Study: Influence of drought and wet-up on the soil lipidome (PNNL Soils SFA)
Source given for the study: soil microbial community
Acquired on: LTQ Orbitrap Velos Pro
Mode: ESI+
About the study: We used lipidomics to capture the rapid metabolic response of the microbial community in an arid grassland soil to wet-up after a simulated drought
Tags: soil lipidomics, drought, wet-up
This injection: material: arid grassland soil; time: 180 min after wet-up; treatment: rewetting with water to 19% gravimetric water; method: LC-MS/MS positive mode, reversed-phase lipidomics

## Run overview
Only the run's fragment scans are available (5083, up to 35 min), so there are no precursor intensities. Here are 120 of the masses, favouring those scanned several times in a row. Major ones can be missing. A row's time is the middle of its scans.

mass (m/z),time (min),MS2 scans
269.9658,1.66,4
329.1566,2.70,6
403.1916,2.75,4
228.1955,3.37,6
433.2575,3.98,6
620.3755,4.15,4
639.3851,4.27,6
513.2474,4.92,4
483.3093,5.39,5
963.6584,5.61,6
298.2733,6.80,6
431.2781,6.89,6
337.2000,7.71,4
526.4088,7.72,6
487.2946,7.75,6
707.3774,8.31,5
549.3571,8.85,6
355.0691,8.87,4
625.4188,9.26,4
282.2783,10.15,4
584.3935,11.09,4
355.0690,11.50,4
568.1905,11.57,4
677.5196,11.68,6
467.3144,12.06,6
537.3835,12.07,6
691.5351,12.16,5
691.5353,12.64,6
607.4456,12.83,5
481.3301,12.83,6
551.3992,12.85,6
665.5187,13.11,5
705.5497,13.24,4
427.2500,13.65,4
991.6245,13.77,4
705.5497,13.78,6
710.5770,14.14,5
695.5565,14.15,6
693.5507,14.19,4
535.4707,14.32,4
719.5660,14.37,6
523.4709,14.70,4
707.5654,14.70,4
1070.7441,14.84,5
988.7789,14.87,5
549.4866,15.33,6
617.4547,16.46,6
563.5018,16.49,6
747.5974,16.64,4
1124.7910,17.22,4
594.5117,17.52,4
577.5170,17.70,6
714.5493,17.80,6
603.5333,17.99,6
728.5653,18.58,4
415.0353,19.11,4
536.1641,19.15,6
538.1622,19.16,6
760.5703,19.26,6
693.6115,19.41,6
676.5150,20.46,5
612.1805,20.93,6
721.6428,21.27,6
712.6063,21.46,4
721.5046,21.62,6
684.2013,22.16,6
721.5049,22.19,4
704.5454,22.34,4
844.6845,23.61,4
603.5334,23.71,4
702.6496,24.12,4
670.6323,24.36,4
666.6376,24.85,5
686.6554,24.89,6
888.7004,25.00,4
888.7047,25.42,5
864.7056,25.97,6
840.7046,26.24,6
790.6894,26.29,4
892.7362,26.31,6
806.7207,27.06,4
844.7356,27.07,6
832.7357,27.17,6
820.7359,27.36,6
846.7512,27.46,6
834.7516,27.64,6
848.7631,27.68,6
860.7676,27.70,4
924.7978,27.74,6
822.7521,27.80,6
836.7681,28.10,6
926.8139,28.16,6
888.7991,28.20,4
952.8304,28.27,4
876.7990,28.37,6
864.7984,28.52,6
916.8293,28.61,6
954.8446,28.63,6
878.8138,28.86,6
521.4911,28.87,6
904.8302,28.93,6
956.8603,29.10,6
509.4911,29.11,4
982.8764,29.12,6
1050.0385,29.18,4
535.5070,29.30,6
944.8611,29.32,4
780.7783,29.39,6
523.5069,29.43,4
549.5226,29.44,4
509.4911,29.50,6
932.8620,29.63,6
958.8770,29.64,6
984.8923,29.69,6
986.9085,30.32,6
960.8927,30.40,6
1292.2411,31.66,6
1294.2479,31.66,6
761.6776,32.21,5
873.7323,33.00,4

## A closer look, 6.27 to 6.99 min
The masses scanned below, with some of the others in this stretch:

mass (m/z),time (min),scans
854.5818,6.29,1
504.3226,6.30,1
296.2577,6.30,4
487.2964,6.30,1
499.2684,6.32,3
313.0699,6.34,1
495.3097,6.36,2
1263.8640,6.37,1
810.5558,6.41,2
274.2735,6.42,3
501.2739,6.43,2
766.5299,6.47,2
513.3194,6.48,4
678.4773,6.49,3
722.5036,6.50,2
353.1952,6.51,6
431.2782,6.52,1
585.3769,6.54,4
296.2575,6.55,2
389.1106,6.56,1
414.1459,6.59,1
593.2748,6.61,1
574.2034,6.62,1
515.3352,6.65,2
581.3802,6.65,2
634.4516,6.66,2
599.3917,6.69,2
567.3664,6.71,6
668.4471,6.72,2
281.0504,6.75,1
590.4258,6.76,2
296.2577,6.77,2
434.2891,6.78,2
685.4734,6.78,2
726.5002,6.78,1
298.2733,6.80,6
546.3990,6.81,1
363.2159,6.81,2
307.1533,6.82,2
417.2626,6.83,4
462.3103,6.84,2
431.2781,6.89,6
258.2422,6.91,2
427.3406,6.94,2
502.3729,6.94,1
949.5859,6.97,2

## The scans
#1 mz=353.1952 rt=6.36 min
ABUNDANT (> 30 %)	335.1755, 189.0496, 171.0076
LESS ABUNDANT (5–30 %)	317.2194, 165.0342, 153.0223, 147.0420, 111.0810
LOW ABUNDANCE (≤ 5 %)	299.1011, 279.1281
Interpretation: The ion is C19H29O6+. A better scan would help confirm this. Some main peaks are unassigned, so the spectrum may be mixed.

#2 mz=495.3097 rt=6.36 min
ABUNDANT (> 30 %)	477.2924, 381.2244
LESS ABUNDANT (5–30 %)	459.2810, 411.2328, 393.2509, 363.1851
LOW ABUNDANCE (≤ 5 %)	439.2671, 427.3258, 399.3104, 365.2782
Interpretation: The ion is C31H43O5+. Another ion of the same compound would help confirm this.

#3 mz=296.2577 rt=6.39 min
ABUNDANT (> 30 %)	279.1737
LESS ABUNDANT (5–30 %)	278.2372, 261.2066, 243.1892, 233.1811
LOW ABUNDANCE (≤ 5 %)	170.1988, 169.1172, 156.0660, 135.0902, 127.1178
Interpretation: The ion is C18H34NO2+. A better scan would help confirm this. Some main peaks are unassigned, so the spectrum may be mixed.

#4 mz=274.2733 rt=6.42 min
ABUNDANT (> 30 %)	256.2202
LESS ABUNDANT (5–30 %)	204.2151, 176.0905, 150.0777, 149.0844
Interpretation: The ion is C16H36NO2+. Some main peaks are unassigned, so the spectrum may be mixed.

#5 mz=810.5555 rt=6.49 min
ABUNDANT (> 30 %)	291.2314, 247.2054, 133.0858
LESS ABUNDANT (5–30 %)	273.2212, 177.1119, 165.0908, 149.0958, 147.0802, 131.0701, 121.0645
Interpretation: [M+NH4]+ of C41H76O14; a weak lead is CCCCCCCCCc1ccc(OCCOCCOCCOCCOCCOCCOCCOCCOCCOCCOCCOCCOCCO)cc1 or something close to it. Confidence 0.53. Likely class: Phenol ethers.
Structure candidates for C41H76O14 [M+NH4]+, most likely first:
- CCCCCCCCCc1ccc(OCCOCCOCCOCCOCCOCCOCCOCCOCCOCCOCCOCCOCCO)cc1: 0.38
- CCC(C)CCC(CC)c1ccc(OCCOCCOCCOCCOCCOCCOCCOCCOCCOCCOCCOCCOCCO)cc1: 0.06
- CCCCCCC(C)(C)c1ccc(OCCOCCOCCOCCOCCOCCOCCOCCOCCOCCOCCOCCOCCO)cc1: 0.05
- CCCCCC(C)(CC)c1ccc(OCCOCCOCCOCCOCCOCCOCCOCCOCCOCCOCCOCCOCCO)cc1: 0.04
- something else: 0.47
Peak formulas, by exact mass:
- 291.2314 C19H31O2+
- 273.2212 C19H29O+
- 247.2054 C17H27O+
- 177.1119 C8H17O4+
- 165.0908 C10H13O2+
- 149.0958 C10H13O+
- 147.0802 C10H11O+
- 133.0858 C6H13O3+
- 131.0701 C6H11O3+
- 121.0645 C8H9O+

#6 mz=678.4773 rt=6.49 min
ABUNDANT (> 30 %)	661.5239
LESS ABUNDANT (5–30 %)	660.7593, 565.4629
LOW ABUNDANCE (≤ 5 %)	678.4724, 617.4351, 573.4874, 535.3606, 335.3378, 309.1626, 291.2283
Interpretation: The ion is C35H68NO11+. A better scan would help confirm this. Some main peaks are unassigned, so the spectrum may be mixed.

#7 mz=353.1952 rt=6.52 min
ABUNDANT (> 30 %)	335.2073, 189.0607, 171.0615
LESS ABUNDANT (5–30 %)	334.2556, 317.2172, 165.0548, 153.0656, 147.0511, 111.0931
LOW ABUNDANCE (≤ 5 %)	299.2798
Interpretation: The ion is C19H29O6+. A better scan would help confirm this. Some main peaks are unassigned, so the spectrum may be mixed.

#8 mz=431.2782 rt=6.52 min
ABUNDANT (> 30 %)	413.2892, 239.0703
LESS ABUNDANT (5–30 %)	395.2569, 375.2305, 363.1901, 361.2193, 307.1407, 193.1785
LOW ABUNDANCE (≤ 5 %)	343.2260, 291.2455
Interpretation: Tentative composition C26H39O5+. A better scan would help confirm this. Some main peaks are unassigned, so the spectrum may be mixed.

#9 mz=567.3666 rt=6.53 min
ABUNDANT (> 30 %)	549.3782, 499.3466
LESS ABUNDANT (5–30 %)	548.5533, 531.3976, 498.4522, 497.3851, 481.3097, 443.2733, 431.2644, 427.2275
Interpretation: The ion is C35H51O6+. A better scan would help confirm this. Some main peaks are unassigned, so the spectrum may be mixed.

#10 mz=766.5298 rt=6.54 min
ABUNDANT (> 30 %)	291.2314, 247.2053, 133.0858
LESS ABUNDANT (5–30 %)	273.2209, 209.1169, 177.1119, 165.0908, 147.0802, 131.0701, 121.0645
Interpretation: [M+NH4]+ of C39H72O13; a weak lead is CCCCCCCCCc1ccc(OCCOCCOCCOCCOCCOCCOCCOCCOCCOCCOCCOCCO)cc1 or something close to it. Confidence 0.53. Likely class: Phenol ethers.
Structure candidates for C39H72O13 [M+NH4]+, most likely first:
- CCCCCCCCCc1ccc(OCCOCCOCCOCCOCCOCCOCCOCCOCCOCCOCCOCCO)cc1: 0.36
- CCC(C)CCC(CC)c1ccc(OCCOCCOCCOCCOCCOCCOCCOCCOCCOCCOCCOCCO)cc1: 0.04
- CCCCCCC(C)(C)c1ccc(OCCOCCOCCOCCOCCOCCOCCOCCOCCOCCOCCOCCO)cc1: 0.03
- something else: 0.57
Peak formulas, by exact mass:
- 291.2314 C19H31O2+
- 273.2209 C19H29O+
- 247.2053 C17H27O+
- 209.1169 C12H17O3+
- 177.1119 C8H17O4+
- 165.0908 C10H13O2+
- 147.0802 C10H11O+
- 133.0858 C6H13O3+
- 131.0701 C6H11O3+
- 121.0645 C8H9O+

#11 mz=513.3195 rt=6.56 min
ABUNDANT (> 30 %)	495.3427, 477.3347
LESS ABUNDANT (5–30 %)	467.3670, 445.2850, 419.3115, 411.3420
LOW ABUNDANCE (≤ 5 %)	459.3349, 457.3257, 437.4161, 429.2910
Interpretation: The ion is C31H45O6+. A better scan would help confirm this. Some main peaks are unassigned, so the spectrum may be mixed.

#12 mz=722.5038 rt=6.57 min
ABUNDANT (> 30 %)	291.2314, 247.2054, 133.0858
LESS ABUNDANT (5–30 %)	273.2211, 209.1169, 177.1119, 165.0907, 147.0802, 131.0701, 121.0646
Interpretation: [M+NH4]+ of C37H68O12; a weak lead is CCCCCCCCCc1ccc(OCCOCCOCCOCCOCCOCCOCCOCCOCCOCCOCCO)cc1 or something close to it. Confidence 0.53. Likely class: Phenol ethers.
Structure candidates for C37H68O12 [M+NH4]+, most likely first:
- CCCCCCCCCc1ccc(OCCOCCOCCOCCOCCOCCOCCOCCOCCOCCOCCO)cc1: 0.39
- CCCCCCC(C)(C)c1ccc(OCCOCCOCCOCCOCCOCCOCCOCCOCCOCCOCCO)cc1: 0.05
- CCC(C)CCC(CC)c1ccc(OCCOCCOCCOCCOCCOCCOCCOCCOCCOCCOCCO)cc1: 0.05
- CCCCCC(C)(CC)c1ccc(OCCOCCOCCOCCOCCOCCOCCOCCOCCOCCOCCO)cc1: 0.04
- something else: 0.47
Peak formulas, by exact mass:
- 291.2314 C19H31O2+
- 273.2211 C19H29O+
- 247.2054 C17H27O+
- 209.1169 C12H17O3+
- 177.1119 C8H17O4+
- 165.0907 C10H13O2+
- 147.0802 C10H11O+
- 133.0858 C6H13O3+
- 131.0701 C6H11O3+
- 121.0646 C8H9O+

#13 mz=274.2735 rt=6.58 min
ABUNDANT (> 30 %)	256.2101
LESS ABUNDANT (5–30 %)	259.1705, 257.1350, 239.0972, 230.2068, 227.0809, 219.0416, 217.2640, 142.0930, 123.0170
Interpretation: Tentative composition C16H36NO2+. Some main peaks are unassigned, so the spectrum may be mixed.

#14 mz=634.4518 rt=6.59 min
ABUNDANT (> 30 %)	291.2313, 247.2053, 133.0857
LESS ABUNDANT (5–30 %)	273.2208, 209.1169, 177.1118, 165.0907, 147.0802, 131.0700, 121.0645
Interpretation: Tentatively Nonoxynol-9, CCCCCCCCCc1ccc(OCCOCCOCCOCCOCCOCCOCCOCCOCCO)cc1 (C33H60O10, [M+NH4]+). Confidence 0.52. Likely class: Phenol ethers.
Structure candidates for C33H60O10 [M+NH4]+, most likely first:
- Nonoxynol-9, CCCCCCCCCc1ccc(OCCOCCOCCOCCOCCOCCOCCOCCOCCO)cc1: 0.52
- CCC(C)CCC(CC)c1ccc(OCCOCCOCCOCCOCCOCCOCCOCCOCCO)cc1: 0.07
- CCC(C)CC(C)(CC)c1ccc(OCCOCCOCCOCCOCCOCCOCCOCCOCCO)cc1: 0.06
- CCCCCCC(C)(C)c1ccc(OCCOCCOCCOCCOCCOCCOCCOCCOCCO)cc1: 0.05
- something else: 0.30
Peak formulas, by exact mass:
- 291.2313 C19H31O2+
- 273.2208 C19H29O+
- 247.2053 C17H27O+
- 209.1169 C12H17O3+
- 177.1118 C8H17O4+
- 165.0907 C10H13O2+
- 147.0802 C10H11O+
- 133.0857 C6H13O3+
- 131.0700 C6H11O3+
- 121.0645 C8H9O+

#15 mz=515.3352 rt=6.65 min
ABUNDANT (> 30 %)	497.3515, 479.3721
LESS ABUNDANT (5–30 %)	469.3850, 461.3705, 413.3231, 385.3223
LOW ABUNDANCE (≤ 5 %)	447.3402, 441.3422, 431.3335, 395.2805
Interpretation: The ion is C31H47O6+. A better scan would help confirm this. Some main peaks are unassigned, so the spectrum may be mixed.

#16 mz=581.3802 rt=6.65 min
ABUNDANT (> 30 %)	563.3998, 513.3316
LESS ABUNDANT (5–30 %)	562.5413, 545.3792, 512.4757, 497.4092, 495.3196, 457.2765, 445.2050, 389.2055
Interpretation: Tentative composition C36H53O6+. Another ion of the same compound would help confirm this. Some main peaks are unassigned, so the spectrum may be mixed.

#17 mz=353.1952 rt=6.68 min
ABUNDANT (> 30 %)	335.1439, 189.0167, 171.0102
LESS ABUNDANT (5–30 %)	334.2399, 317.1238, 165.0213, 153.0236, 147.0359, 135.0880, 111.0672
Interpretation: The ion is C19H29O6+. A better scan would help confirm this. Some main peaks are unassigned, so the spectrum may be mixed.

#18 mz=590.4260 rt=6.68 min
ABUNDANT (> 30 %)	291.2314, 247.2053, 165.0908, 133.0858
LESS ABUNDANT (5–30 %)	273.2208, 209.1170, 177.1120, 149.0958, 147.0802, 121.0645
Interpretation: [M+NH4]+ of C31H56O9; a weak lead is CCCCCCCCCc1ccc(OCCOCCOCCOCCOCCOCCOCCOCCO)cc1 or something close to it. Confidence 0.52.
Structure candidates for C31H56O9 [M+NH4]+, most likely first:
- CCCCCCCCCc1ccc(OCCOCCOCCOCCOCCOCCOCCOCCO)cc1: 0.32
- CCCCCCC(C)(C)c1ccc(OCCOCCOCCOCCOCCOCCOCCOCCO)cc1: 0.06
- CCC(C)CCC(CC)c1ccc(OCCOCCOCCOCCOCCOCCOCCOCCO)cc1: 0.04
- CCCCC(CCCC)c1ccc(OCCOCCOCCOCCOCCOCCOCCOCCO)cc1: 0.04
- CCCCCC(C)(CC)c1ccc(OCCOCCOCCOCCOCCOCCOCCOCCO)cc1: 0.03
- something else: 0.51
Peak formulas, by exact mass:
- 291.2314 C19H31O2+
- 273.2208 C19H29O+
- 247.2053 C17H27O+
- 209.1170 C12H17O3+
- 165.0908 C10H13O2+
- 149.0958 C10H13O+
- 147.0802 C10H11O+
- 121.0645 C8H9O+

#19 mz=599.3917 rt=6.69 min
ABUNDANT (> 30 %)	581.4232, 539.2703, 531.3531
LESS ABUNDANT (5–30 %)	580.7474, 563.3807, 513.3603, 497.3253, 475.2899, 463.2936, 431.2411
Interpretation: Tentative composition C36H55O7+. A better scan would help confirm this. Some main peaks are unassigned, so the spectrum may be mixed.

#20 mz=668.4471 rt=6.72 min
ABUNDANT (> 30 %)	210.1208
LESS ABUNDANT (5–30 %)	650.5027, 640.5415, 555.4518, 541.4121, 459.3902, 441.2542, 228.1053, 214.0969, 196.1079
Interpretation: [M+H]+ of C35H61N3O9; a weak lead is CCC(C)C1C(=O)OC(C(C)C)C(=O)N(C)C(CC(C)C)C(=O)OC(C(C)C)C(=O)N(C)C(C(C)C)C(=O)OC(C(C)C)C(=O)N1C or something close to it. Confidence 0.52. Likely class: Peptidomimetics. A better scan would help confirm this.
Peak formulas, by exact mass:
- 541.4121 C34H55NO4+•
- 214.0969 C12H12N3O+
- 196.1079 C9H14N3O2+

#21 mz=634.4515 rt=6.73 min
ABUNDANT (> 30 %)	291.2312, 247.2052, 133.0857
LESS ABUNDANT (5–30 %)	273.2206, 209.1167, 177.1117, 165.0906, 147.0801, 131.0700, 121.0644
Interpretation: Tentatively Nonoxynol-9, CCCCCCCCCc1ccc(OCCOCCOCCOCCOCCOCCOCCOCCOCCO)cc1 (C33H60O10, [M+NH4]+). Confidence 0.52. Likely class: Phenol ethers.
Structure candidates for C33H60O10 [M+NH4]+, most likely first:
- Nonoxynol-9, CCCCCCCCCc1ccc(OCCOCCOCCOCCOCCOCCOCCOCCOCCO)cc1: 0.52
- CCC(C)CCC(CC)c1ccc(OCCOCCOCCOCCOCCOCCOCCOCCOCCO)cc1: 0.07
- CCC(C)CC(C)(CC)c1ccc(OCCOCCOCCOCCOCCOCCOCCOCCOCCO)cc1: 0.06
- CCCCCCC(C)(C)c1ccc(OCCOCCOCCOCCOCCOCCOCCOCCOCCO)cc1: 0.05
- something else: 0.30
Peak formulas, by exact mass:
- 291.2312 C19H31O2+
- 273.2206 C19H29O+
- 247.2052 C17H27O+
- 209.1167 C12H17O3+
- 177.1117 C8H17O4+
- 165.0906 C10H13O2+
- 147.0801 C10H11O+
- 133.0857 C6H13O3+
- 131.0700 C6H11O3+
- 121.0644 C8H9O+

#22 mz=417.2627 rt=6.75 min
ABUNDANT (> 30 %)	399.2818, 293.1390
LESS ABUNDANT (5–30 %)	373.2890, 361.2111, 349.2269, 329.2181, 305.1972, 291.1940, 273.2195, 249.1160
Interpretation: Tentative composition C25H37O5+. A better scan would help confirm this. Confidence 0.76.
Structure candidates for C25H36O5 [M+H]+, most likely first:
- Colupox b, CC(C)=CCC12CC(C(C)C)OC1=C(CC1OC1(C)C)C(O)=C(C(=O)C(C)C)C2=O: 0.10
- something else: 0.90
Peak formulas, by exact mass:
- 293.1390 C16H21O5+ (loss of C9H16)
- 291.1940 C18H27O3+ (loss of C7H10O2)
- 273.2195 C19H29O+ (loss of C6H8O4)

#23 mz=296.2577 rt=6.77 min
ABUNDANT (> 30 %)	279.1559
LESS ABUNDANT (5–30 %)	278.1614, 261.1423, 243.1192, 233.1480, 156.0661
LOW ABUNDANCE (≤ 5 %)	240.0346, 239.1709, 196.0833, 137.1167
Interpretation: The ion is C18H34NO2+. A better scan would help confirm this. Some main peaks are unassigned, so the spectrum may be mixed.

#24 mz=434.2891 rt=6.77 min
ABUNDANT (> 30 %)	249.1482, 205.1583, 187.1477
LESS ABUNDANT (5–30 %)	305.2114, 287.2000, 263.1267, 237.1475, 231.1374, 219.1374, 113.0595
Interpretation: Tentative composition C25H40NO5+. Confidence 0.72.
Peak formulas, by exact mass:
- 305.2114 C19H29O3+ (loss of C6H11NO2)
- 287.2000 C19H27O2+ (loss of C6H13NO3)
- 263.1267 C15H19O4+ (loss of C10H21NO)
- 249.1482 C15H21O3+ (loss of C10H19NO2)
- 237.1475 C14H21O3+ (loss of C11H19NO2)
- 231.1374 C15H19O2+
- 219.1374 C14H19O2+
- 205.1583 C14H21O+
- 187.1477 C14H19+
- 113.0595 C6H9O2+

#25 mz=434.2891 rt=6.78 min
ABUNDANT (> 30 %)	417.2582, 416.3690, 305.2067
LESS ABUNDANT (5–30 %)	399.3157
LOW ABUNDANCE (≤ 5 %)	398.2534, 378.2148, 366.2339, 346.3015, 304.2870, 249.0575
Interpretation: Tentative composition C25H40NO5+. A better scan would help confirm this. Some main peaks are unassigned, so the spectrum may be mixed.

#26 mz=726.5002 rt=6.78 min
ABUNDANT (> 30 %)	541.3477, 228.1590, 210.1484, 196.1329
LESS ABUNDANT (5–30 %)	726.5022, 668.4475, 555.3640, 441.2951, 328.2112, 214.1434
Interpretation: Tentative composition C37H68N5O9+. Another ion of the same compound would help confirm this. Confidence 0.85.
Peak formulas, by exact mass:
- 726.5022 C37H68N5O9+ (precursor)
- 668.4475 C35H62N3O9+ (loss of C2H6N2)
- 541.3477 C28H49N2O8+ (loss of C9H19N3O)
- 441.2951 C23H41N2O6+
- 228.1590 C12H22NO3+
- 214.1434 C11H20NO3+
- 210.1484 C12H20NO2+
- 196.1329 C11H18NO2+

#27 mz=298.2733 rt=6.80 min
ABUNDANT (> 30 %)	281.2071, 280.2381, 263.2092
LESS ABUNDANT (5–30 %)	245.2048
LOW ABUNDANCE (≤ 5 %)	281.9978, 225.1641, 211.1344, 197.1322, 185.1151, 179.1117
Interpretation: The ion is C18H36NO2+. A better scan would help confirm this. Some main peaks are unassigned, so the spectrum may be mixed.

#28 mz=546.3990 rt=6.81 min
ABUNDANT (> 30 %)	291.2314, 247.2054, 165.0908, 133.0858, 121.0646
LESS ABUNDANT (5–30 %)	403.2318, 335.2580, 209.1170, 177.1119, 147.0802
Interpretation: [M+NH4]+ of C29H52O8; a weak lead is CCCCCCCCCc1ccc(OCCOCCOCCOCCOCCOCCOCCO)cc1 or something close to it. Confidence 0.51.
Structure candidates for C29H52O8 [M+NH4]+, most likely first:
- CCCCCCCCCc1ccc(OCCOCCOCCOCCOCCOCCOCCO)cc1: 0.21
- CCCCCCC(C)(C)c1ccc(OCCOCCOCCOCCOCCOCCOCCO)cc1: 0.17
- something else: 0.62
Peak formulas, by exact mass:
- 403.2318 C20H35O8+ (loss of C9H21N)
- 291.2314 C19H31O2+
- 247.2054 C17H27O+
- 209.1170 C12H17O3+
- 165.0908 C10H13O2+
- 147.0802 C10H11O+
- 121.0646 C8H9O+

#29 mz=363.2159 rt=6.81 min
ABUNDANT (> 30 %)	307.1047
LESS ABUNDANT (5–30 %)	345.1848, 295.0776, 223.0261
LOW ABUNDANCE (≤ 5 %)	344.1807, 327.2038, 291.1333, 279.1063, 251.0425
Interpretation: The ion is C21H31O5+. A better scan would help confirm this. Some main peaks are unassigned, so the spectrum may be mixed.

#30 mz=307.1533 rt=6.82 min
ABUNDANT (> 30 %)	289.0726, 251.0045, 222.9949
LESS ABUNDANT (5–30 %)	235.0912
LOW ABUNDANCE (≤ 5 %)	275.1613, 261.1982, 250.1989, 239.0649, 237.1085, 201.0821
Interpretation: The ion is C17H23O5+. A better scan would help confirm this. Some main peaks are unassigned, so the spectrum may be mixed.

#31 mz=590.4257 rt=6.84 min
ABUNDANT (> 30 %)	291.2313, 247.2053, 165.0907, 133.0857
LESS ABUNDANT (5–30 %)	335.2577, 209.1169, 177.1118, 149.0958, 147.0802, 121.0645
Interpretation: [M+NH4]+ of C31H56O9; a weak lead is CCCCCCCCCc1ccc(OCCOCCOCCOCCOCCOCCOCCOCCO)cc1 or something close to it. Confidence 0.52.
Structure candidates for C31H56O9 [M+NH4]+, most likely first:
- CCCCCCCCCc1ccc(OCCOCCOCCOCCOCCOCCOCCOCCO)cc1: 0.32
- CCCCCCC(C)(C)c1ccc(OCCOCCOCCOCCOCCOCCOCCOCCO)cc1: 0.06
- CCC(C)CCC(CC)c1ccc(OCCOCCOCCOCCOCCOCCOCCOCCO)cc1: 0.04
- CCCCC(CCCC)c1ccc(OCCOCCOCCOCCOCCOCCOCCOCCO)cc1: 0.04
- CCCCCC(C)(CC)c1ccc(OCCOCCOCCOCCOCCOCCOCCOCCO)cc1: 0.03
- something else: 0.51
Peak formulas, by exact mass:
- 291.2313 C19H31O2+
- 247.2053 C17H27O+
- 209.1169 C12H17O3+
- 165.0907 C10H13O2+
- 149.0958 C10H13O+
- 147.0802 C10H11O+
- 121.0645 C8H9O+

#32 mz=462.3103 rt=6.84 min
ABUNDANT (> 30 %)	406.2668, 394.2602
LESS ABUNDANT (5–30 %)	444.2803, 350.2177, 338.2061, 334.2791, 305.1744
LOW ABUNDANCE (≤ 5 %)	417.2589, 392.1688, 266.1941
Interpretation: The ion is C29H40N3O2+. A better scan would help confirm this. Some main peaks are unassigned, so the spectrum may be mixed.

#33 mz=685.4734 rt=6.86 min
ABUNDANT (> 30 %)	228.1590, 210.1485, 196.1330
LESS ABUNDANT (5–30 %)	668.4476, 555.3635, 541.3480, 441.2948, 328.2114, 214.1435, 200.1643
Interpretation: Elutes with scan 20, and together they fit one molecule, C35H61N3O9, as [M+H]+ there and [M+NH4]+ here. So this ion is probably C35H65N4O9+.
Structure candidates for C35H61N3O9 [M+NH4]+, most likely first:
- Enniatin A1, CCC(C)C1C(=O)OC(C(C)C)C(=O)N(C)C(C(C)CC)C(=O)OC(C(C)C)C(=O)N(C)C(C(C)C)C(=O)OC(C(C)C)C(=O)N1C: 0.10
- CCC(C)C1C(=O)OC(C(C)C)C(=O)N(C)C(CC(C)C)C(=O)OC(C(C)C)C(=O)N(C)C(C(C)C)C(=O)OC(C(C)C)C(=O)N1C: 0.03
- something else: 0.87
Peak formulas, by exact mass:
- 668.4476 C35H62N3O9+ (loss of NH3)
- 555.3635 C29H51N2O8+ (loss of C6H14N2O)
- 541.3480 C28H49N2O8+ (loss of C7H16N2O)
- 441.2948 C23H41N2O6+
- 328.2114 C17H30NO5+
- 228.1590 C12H22NO3+
- 214.1435 C11H20NO3+
- 210.1485 C12H20NO2+
- 200.1643 C11H22NO2+
- 196.1330 C11H18NO2+

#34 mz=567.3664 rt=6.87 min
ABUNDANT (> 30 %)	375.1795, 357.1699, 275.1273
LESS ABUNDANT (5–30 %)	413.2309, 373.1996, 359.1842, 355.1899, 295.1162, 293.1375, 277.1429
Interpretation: C35H51O6+; most likely C35H50O6 as [M+H]+. No structure assigned. Confidence 0.85.
Peak formulas, by exact mass:
- 413.2309 C25H33O5+ (loss of C10H18O)
- 375.1795 C21H27O6+ (loss of C14H24)
- 373.1996 C22H29O5+ (loss of C13H22O)
- 359.1842 C21H27O5+
- 357.1699 C21H25O5+
- 355.1899 C22H27O4+
- 295.1162 C15H19O6+
- 293.1375 C16H21O5+
- 277.1429 C16H21O4+
- 275.1273 C16H19O4+

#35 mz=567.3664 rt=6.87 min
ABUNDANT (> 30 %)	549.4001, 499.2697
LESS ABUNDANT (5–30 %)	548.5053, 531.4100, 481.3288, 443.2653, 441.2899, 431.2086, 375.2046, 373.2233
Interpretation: The ion is C35H51O6+. A better scan would help confirm this. Some main peaks are unassigned, so the spectrum may be mixed.

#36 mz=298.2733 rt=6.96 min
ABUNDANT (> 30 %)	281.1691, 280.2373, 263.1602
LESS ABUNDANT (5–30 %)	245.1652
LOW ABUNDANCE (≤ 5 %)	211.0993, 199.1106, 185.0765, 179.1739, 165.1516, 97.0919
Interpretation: Tentative composition C18H36NO2+. Some main peaks are unassigned, so the spectrum may be mixed.

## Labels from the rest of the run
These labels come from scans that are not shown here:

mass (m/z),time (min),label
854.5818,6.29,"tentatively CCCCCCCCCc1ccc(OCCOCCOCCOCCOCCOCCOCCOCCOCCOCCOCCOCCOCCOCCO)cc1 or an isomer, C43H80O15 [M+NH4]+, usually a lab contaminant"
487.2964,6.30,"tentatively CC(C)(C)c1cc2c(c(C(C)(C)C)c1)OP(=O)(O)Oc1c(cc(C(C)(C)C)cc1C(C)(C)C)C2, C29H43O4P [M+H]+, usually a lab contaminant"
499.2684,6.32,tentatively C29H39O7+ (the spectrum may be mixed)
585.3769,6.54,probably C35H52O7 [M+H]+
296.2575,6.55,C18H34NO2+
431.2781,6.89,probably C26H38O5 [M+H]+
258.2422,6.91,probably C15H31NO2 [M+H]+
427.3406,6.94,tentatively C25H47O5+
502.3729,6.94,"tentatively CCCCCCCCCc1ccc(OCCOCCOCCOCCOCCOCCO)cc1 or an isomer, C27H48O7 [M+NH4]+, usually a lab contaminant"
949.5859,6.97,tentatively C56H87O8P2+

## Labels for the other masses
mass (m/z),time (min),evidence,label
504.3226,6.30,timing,"probably [M+NH4]+ of the molecule that gives 487.2964 (C29H43O4P), usually a lab contaminant"
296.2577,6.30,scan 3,probably C18H34NO2+ (the spectrum may be mixed)
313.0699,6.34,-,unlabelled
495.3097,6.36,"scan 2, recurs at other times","probably C31H43O5+ (perhaps background, or a peak's tail)"
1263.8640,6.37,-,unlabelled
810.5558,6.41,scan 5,"tentatively CCCCCCCCCc1ccc(OCCOCCOCCOCCOCCOCCOCCOCCOCCOCCOCCOCCOCCO)cc1 or an isomer, C41H76O14 [M+NH4]+, usually a lab contaminant"
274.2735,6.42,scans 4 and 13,probably C16H36NO2+ (the spectrum may be mixed)
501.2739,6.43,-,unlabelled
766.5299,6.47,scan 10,"tentatively CCCCCCCCCc1ccc(OCCOCCOCCOCCOCCOCCOCCOCCOCCOCCOCCOCCO)cc1 or an isomer, C39H72O13 [M+NH4]+, usually a lab contaminant"
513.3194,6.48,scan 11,probably C31H45O6+ (the spectrum may be mixed)
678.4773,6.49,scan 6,"probably C35H68NO11+ (the spectrum may be mixed), in a PEG-type series, so probably a contaminant"
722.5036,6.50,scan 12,"tentatively CCCCCCCCCc1ccc(OCCOCCOCCOCCOCCOCCOCCOCCOCCOCCOCCO)cc1 or an isomer, C37H68O12 [M+NH4]+, usually a lab contaminant"
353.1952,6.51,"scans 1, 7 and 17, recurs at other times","probably C19H29O6+ (the spectrum may be mixed) (perhaps background, or a peak's tail)"
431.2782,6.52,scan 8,tentatively C26H39O5+ (the spectrum may be mixed)
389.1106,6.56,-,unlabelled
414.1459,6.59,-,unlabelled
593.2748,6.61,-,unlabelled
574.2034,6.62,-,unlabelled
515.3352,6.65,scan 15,probably C31H47O6+ (the spectrum may be mixed)
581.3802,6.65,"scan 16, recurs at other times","tentatively C36H53O6+ (the spectrum may be mixed) (perhaps background, or a peak's tail)"
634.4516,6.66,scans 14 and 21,"tentatively Nonoxynol-9, C33H60O10 [M+NH4]+, usually a lab contaminant"
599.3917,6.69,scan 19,tentatively C36H55O7+ (the spectrum may be mixed)
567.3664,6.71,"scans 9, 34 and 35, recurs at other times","probably C35H50O6 [M+H]+ (perhaps background, or a peak's tail)"
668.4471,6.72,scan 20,"tentatively CCC(C)C1C(=O)OC(C(C)C)C(=O)N(C)C(CC(C)C)C(=O)OC(C(C)C)C(=O)N(C)C(C(C)C)C(=O)OC(C(C)C)C(=O)N1C or an isomer, C35H61N3O9 [M+H]+"
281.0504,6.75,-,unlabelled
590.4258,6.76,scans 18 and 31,"tentatively CCCCCCCCCc1ccc(OCCOCCOCCOCCOCCOCCOCCOCCO)cc1 or an isomer, C31H56O9 [M+NH4]+, usually a lab contaminant"
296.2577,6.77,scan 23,probably C18H34NO2+ (the spectrum may be mixed)
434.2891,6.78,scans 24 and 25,tentatively C25H40NO5+
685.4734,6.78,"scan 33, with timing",probably [M+NH4]+ of the molecule that gives 668.4471 (C35H61N3O9)
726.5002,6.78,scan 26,tentatively C37H68N5O9+
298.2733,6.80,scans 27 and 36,probably C18H36NO2+ (the spectrum may be mixed)
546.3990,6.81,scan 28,"tentatively CCCCCCCCCc1ccc(OCCOCCOCCOCCOCCOCCOCCO)cc1 or an isomer, C29H52O8 [M+NH4]+, usually a lab contaminant"
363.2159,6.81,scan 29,probably C21H31O5+ (the spectrum may be mixed)
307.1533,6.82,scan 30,probably C17H23O5+ (the spectrum may be mixed)
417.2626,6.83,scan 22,tentatively C25H37O5+
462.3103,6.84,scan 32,probably C29H40N3O2+ (the spectrum may be mixed)

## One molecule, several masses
- At 6.30 min, 2 masses probably come from one molecule, tentatively CC(C)(C)c1cc2c(c(C(C)(C)C)c1)OP(=O)(O)Oc1c(cc(C(C)(C)C)cc1C(C)(C)C)C2 (C29H43O4P), usually a lab contaminant: 487.2964 [M+H]+ and 504.3226 [M+NH4]+.
- At 6.72 min, 2 masses probably come from one molecule, tentatively CCC(C)C1C(=O)OC(C(C)C)C(=O)N(C)C(CC(C)C)C(=O)OC(C(C)C)C(=O)N(C)C(C(C)C)C(=O)OC(C(C)C)C(=O)N1C or an isomer (C35H61N3O9): 668.4471 [M+H]+ and 685.4734 [M+NH4]+.